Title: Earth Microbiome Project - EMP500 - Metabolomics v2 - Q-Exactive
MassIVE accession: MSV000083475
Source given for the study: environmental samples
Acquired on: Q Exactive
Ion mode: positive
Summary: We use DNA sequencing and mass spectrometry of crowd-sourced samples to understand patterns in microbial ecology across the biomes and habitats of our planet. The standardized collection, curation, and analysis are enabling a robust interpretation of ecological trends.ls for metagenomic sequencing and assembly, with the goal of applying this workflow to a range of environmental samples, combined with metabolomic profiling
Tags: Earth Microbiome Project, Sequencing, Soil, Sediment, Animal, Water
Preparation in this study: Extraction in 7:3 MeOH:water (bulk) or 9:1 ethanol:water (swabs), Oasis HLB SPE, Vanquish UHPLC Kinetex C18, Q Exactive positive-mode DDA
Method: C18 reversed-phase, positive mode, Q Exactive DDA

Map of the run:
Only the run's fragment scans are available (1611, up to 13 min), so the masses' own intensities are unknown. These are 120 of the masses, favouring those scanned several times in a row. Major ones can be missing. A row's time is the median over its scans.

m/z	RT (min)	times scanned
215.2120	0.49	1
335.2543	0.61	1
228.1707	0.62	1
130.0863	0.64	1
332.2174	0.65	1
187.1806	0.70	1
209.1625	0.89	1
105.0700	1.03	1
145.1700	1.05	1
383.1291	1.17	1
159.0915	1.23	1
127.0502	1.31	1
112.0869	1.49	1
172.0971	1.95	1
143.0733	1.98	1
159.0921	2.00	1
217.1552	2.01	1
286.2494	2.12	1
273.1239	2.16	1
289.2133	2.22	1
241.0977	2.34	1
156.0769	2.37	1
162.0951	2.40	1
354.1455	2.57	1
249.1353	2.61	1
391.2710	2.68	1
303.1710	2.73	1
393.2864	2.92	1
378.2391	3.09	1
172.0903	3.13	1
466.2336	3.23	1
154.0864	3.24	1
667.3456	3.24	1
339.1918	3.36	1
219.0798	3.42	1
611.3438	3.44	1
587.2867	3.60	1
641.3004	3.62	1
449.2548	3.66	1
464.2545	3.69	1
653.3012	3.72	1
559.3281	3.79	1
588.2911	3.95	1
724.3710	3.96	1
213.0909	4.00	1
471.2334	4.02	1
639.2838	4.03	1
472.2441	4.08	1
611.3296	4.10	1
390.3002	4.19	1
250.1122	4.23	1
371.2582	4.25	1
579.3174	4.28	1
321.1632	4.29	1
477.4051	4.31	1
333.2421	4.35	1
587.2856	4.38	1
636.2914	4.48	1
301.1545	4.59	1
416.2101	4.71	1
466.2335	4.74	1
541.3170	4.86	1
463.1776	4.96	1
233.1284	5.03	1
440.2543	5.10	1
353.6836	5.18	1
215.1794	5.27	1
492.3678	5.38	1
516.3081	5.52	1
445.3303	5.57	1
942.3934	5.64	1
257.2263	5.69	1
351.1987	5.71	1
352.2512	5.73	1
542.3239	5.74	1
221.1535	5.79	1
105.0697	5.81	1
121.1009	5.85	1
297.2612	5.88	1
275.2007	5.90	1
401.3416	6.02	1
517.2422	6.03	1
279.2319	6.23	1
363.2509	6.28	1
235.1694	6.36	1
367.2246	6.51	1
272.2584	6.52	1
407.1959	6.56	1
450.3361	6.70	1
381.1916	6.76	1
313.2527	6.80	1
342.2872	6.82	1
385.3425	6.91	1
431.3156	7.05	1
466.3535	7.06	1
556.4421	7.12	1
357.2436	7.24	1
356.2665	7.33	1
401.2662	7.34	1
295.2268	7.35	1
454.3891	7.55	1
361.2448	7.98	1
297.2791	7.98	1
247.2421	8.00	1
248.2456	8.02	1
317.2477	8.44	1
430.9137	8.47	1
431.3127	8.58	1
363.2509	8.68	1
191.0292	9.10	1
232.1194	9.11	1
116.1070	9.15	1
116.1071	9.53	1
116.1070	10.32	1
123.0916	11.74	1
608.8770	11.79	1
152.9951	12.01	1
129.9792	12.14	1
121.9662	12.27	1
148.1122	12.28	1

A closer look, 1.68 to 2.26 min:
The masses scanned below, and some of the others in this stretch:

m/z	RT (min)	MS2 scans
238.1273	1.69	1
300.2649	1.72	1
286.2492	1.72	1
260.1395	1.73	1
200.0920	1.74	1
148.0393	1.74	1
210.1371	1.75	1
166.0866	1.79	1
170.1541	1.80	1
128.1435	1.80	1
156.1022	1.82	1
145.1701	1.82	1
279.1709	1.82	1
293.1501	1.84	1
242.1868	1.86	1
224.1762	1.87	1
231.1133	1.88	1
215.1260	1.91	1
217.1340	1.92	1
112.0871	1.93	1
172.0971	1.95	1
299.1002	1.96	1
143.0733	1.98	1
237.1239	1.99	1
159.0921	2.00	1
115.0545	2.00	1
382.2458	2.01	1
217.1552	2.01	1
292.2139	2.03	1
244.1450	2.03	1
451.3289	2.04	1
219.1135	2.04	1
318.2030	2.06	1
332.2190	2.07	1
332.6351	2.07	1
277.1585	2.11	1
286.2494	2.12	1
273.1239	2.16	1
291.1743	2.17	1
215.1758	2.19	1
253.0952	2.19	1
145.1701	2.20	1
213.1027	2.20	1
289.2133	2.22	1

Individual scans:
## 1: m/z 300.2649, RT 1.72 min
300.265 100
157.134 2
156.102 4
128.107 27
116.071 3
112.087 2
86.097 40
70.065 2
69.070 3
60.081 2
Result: The ion is C16H34N3O2+.
Peak formulas, by exact mass:
- 60.081: C3H10N+
- 69.070: C5H9+
- 70.065: C4H8N+
- 86.097: C5H12N+
- 112.087: C5H10N3+
- 116.071: C5H10NO2+
- 128.107: C7H14NO+
- 156.102: C8H14NO2+
- 157.134: C8H17N2O+
- 300.265: precursor

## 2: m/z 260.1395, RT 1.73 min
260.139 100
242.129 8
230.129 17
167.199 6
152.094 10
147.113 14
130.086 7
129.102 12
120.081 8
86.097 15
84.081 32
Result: C14H18N3O2+; most likely C14H17N3O2 as [M+H]+. No structure assigned.
Peak formulas, by exact mass:
- 84.081: C5H10N+
- 86.097: C5H12N+
- 120.081: C8H10N+
- 129.102: C6H13N2O+
- 130.086: C6H12NO2+
- 152.094: C8H12N2O+•
- 230.129: C13H16N3O+ (loss of CH2O)
- 242.129: C14H16N3O+ (loss of H2O)
- 260.139: precursor

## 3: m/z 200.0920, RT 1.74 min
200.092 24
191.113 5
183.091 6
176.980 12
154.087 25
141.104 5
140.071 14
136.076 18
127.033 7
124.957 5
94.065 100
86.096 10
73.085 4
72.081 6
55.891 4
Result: C9H14NO4+; most likely C9H13NO4 as [M+H]+. No structure assigned.
Peak formulas, by exact mass:
- 72.081: C4H10N+
- 86.096: C5H12N+
- 94.065: C6H8N+
- 136.076: C8H10NO+ (loss of CH2O2 + H2O)
- 140.071: C7H10NO2+ (loss of C2H4O2)
- 154.087: C8H12NO2+ (loss of CH2O2)
- 200.092: precursor

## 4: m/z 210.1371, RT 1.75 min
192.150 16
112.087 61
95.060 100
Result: No annotation.

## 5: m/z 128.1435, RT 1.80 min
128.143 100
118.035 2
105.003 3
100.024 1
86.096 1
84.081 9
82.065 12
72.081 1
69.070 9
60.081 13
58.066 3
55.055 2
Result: C8H18N+; most likely C8H17N as [M+H]+. No structure assigned. Likely class: Organonitrogen compounds.
Peak formulas, by exact mass:
- 55.055: C4H7+ (loss of C4H11N)
- 58.066: C3H8N+ (loss of C5H10)
- 60.081: C3H10N+ (loss of C5H8)
- 69.070: C5H9+ (loss of C3H9N)
- 72.081: C4H10N+ (loss of C4H8)
- 84.081: C5H10N+ (loss of C3H8)
- 86.096: C5H12N+ (loss of C3H6)
- 128.143: precursor

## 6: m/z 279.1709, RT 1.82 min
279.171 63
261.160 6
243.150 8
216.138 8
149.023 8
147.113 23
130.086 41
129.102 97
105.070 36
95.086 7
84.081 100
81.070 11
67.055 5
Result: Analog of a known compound (NCCCCC(NC(=O)Cc1ccccc1)C(=O)O); mass difference +14.0157, +CH2. (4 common, 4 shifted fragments) Formula C15H22N2O3, [M+H]+. Likely change: one more CH2 (methylated form or homolog).
Peak formulas, by exact mass:
- 67.055: C5H7+
- 81.070: C6H9+
- 84.081: C5H10N+
- 105.070: C8H9+
- 129.102: C6H13N2O+
- 130.086: C6H12NO2+
- 147.113: C6H15N2O2+
- 216.138: C14H18NO+ (loss of CH5NO2)
- 243.150: C15H19N2O+ (loss of 2 H2O)
- 261.160: C15H21N2O2+ (loss of H2O)
- 279.171: precursor

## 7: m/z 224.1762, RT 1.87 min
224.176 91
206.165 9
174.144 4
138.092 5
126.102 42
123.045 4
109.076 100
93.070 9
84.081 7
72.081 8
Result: C12H22N3O+; most likely C12H21N3O as [M+H]+. No structure assigned.
Peak formulas, by exact mass:
- 72.081: C4H10N+
- 84.081: C5H10N+
- 93.070: C7H9+
- 109.076: C6H9N2+
- 126.102: C6H12N3+ (loss of C6H10O)
- 138.092: C8H12NO+ (loss of C4H10N2)
- 206.165: C12H20N3+ (loss of H2O)
- 224.176: precursor

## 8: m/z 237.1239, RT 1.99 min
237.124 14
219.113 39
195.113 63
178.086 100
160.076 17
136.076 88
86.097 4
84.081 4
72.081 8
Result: C12H17N2O3+; most likely C12H16N2O3 as [M+H]+. No structure assigned.
Peak formulas, by exact mass:
- 72.081: C4H10N+
- 84.081: C5H10N+
- 86.097: C5H12N+
- 136.076: C8H10NO+
- 160.076: C10H10NO+ (loss of C2H7NO2)
- 178.086: C10H12NO2+ (loss of C2H5NO)
- 195.113: C10H15N2O2+ (loss of C2H2O)
- 219.113: C12H15N2O2+ (loss of H2O)
- 237.124: precursor

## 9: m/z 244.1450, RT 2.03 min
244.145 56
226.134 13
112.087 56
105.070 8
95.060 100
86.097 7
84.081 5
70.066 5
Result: C14H18N3O+; most likely C14H17N3O as [M+H]+. No structure assigned.
Peak formulas, by exact mass:
- 70.066: C4H8N+
- 84.081: C5H10N+
- 86.097: C5H12N+
- 95.060: C5H7N2+
- 105.070: C8H9+
- 112.087: C5H10N3+
- 226.134: C14H16N3+ (loss of H2O)
- 244.145: precursor

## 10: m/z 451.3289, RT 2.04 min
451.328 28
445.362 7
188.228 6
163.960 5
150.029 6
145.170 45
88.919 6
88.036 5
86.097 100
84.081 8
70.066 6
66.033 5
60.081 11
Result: Fragments with one fitting formula: 145.170 C8H21N2+, 86.097 C5H12N+, 84.081 C5H10N+, 70.066 C4H8N+, 60.081 C3H10N+. Commonly read as 86.097 (leucine or isoleucine immonium), though other structures fit.

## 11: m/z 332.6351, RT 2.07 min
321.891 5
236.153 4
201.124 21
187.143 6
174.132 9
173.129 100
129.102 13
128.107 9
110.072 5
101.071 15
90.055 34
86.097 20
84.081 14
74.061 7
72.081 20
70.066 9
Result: Fragments with one fitting formula: 129.102 C6H13N2O+, 128.107 C7H14NO+, 110.072 C5H8N3+, 101.071 C4H9N2O+, 90.055 C3H8NO2+, 86.097 C5H12N+, 84.081 C5H10N+, 74.061 C3H8NO+, 72.081 C4H10N+, 70.066 C4H8N+. Commonly read as 86.097 (leucine or isoleucine immonium), though other structures fit.

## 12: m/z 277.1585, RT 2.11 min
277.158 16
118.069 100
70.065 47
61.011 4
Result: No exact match. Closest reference: Met-Leu, CSCCC(N)C(=O)NC(CC(C)C)C(=O)O ([M+H]+ 263.1424), shifted by +14.0157 (+CH2). 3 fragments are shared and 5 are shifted. Formula C12H24N2O3S, [M+H]+. Reads as one more CH2 (methylated form or homolog).
Peak formulas, by exact mass:
- 61.011: C2H5S+
- 70.065: C4H8N+
- 118.069: C5H12NS+
- 277.158: precursor

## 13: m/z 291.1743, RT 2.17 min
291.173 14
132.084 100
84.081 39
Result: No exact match. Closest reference: Met-Leu, CSCCC(N)C(=O)NC(CC(C)C)C(=O)O ([M+H]+ 263.1424), shifted by +28.0313 (+C2H4). 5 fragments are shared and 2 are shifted. That gives C13H26N2O3S ([M+H]+). The link is tentative.
Peak formulas, by exact mass:
- 84.081: C5H10N+
- 132.084: C6H14NS+
- 291.173: precursor

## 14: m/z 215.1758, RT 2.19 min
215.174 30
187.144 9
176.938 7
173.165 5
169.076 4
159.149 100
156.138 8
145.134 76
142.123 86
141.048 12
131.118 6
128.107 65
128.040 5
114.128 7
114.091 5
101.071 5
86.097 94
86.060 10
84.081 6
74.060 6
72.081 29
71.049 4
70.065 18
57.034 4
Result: [M+H]+ of C11H22N2O2, probably N-[5-(propanoylamino)pentyl]propanamide, CCC(=O)NCCCCCNC(=O)CC. Likely class: Carboxylic acids and derivatives.
Peak formulas, by exact mass:
- 57.034: C3H5O+
- 70.065: C4H8N+
- 71.049: C4H7O+
- 72.081: C4H10N+
- 74.060: C3H8NO+
- 84.081: C5H10N+
- 86.060: C4H8NO+ from *CNC(=O)CC
- 86.097: C5H12N+
- 101.071: C4H9N2O+
- 114.091: C6H12NO+ from *CCCNC(=O)CC
- 114.128: C7H16N+
- 128.107: C7H14NO+ from *CCCCNC(=O)CC
- 131.118: C6H15N2O+ (loss of C5H8O)
- 142.123: C8H16NO+ from *CCCCCNC(=O)CC
- 145.134: C7H17N2O+ (loss of C4H6O)
- 156.138: C9H18NO+ (loss of C2H5NO)
- 159.149: C8H19N2O+ from *NCCCCCNC(=O)CC
- 173.165: C9H21N2O+ (loss of C2H2O)
- 187.144: C9H19N2O2+ (loss of C2H4)
- 215.174: precursor
Possible structures for C11H22N2O2 [M+H]+ (probability):
- N-[5-(propanoylamino)pentyl]propanamide, CCC(=O)NCCCCCNC(=O)CC 0.71
- not listed 0.29

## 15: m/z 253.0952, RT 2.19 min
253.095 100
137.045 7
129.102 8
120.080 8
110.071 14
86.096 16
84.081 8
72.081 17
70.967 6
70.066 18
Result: Tentative composition C10H18KN2O3+. This ion alone may not settle the call.
Peak formulas, by exact mass:
- 70.066: C4H8N+
- 72.081: C4H10N+
- 84.081: C5H10N+
- 86.096: C5H12N+
- 120.080: C8H10N+
- 129.102: C6H13N2O+
- 253.095: precursor

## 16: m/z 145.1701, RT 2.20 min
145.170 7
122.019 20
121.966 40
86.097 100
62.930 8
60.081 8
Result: The ion is C8H21N2+.
Peak formulas, by exact mass:
- 60.081: C3H10N+ (loss of C5H11N)
- 86.097: C5H12N+ (loss of C3H9N)
- 145.170: precursor
Possible structures for C8H21N2 [M]+ (probability):
- C[N+](C)(C)CCCCCN 0.24
- not listed 0.76

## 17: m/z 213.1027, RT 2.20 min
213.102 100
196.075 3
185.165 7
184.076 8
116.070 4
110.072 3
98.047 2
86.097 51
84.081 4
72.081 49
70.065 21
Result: Ion C13H13N2O+; neutral C13H12N2O, RDBE 9; structure open.
Peak formulas, by exact mass:
- 70.065: C4H8N+
- 184.076: C12H10NO+ (loss of CH3N)
- 196.075: C13H10NO+ (loss of NH3)
- 213.102: precursor

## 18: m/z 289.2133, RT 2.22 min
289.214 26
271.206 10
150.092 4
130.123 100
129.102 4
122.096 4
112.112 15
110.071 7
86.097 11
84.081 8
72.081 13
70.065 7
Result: C14H29N2O4+; most likely C14H28N2O4 as [M+H]+. No structure assigned.
Peak formulas, by exact mass:
- 70.065: C4H8N+
- 72.081: C4H10N+
- 84.081: C5H10N+
- 86.097: C5H12N+
- 112.112: C7H14N+
- 122.096: C8H12N+
- 129.102: C6H13N2O+
- 130.123: C7H16NO+
- 150.092: C9H12NO+
- 289.214: precursor

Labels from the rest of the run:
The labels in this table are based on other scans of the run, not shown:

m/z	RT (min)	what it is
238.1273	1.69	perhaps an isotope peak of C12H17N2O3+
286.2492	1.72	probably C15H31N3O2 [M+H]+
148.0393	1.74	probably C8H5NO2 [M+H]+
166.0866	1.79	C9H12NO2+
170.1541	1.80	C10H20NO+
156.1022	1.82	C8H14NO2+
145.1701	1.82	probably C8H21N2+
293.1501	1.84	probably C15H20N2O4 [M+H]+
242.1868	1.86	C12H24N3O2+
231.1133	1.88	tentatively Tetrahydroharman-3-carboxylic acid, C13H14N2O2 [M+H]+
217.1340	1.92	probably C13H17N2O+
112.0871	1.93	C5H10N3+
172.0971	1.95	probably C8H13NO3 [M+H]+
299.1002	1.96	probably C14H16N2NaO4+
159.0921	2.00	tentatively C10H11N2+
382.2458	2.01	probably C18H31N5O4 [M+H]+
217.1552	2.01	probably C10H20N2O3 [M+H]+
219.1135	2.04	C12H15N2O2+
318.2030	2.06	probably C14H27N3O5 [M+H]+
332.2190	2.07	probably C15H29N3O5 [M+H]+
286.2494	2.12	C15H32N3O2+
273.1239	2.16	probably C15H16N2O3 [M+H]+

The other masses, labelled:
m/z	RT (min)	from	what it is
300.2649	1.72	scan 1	C16H34N3O2+
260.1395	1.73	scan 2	probably C14H17N3O2 [M+H]+
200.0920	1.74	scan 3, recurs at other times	probably C9H13NO4 [M+H]+ (perhaps background, or a peak's tail)
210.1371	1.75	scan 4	unassigned
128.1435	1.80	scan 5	probably C8H17N [M+H]+
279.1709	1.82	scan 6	probably C15H22N2O3 [M+H]+
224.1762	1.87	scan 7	probably C12H21N3O [M+H]+
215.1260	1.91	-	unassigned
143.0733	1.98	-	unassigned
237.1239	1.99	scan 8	probably C12H16N2O3 [M+H]+
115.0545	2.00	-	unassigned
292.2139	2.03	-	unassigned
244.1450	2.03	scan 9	probably C14H17N3O [M+H]+
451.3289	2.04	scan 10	unassigned
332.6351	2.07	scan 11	unassigned
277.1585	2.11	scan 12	probably C12H24N2O3S [M+H]+
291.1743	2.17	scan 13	probably C13H26N2O3S [M+H]+
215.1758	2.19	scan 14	likely N-[5-(propanoylamino)pentyl]propanamide, C11H22N2O2 [M+H]+, usually a lab contaminant
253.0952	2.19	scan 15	tentatively C10H18KN2O3+
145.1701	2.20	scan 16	C8H21N2+
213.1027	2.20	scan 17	C13H13N2O+
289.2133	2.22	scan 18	probably C14H28N2O4 [M+H]+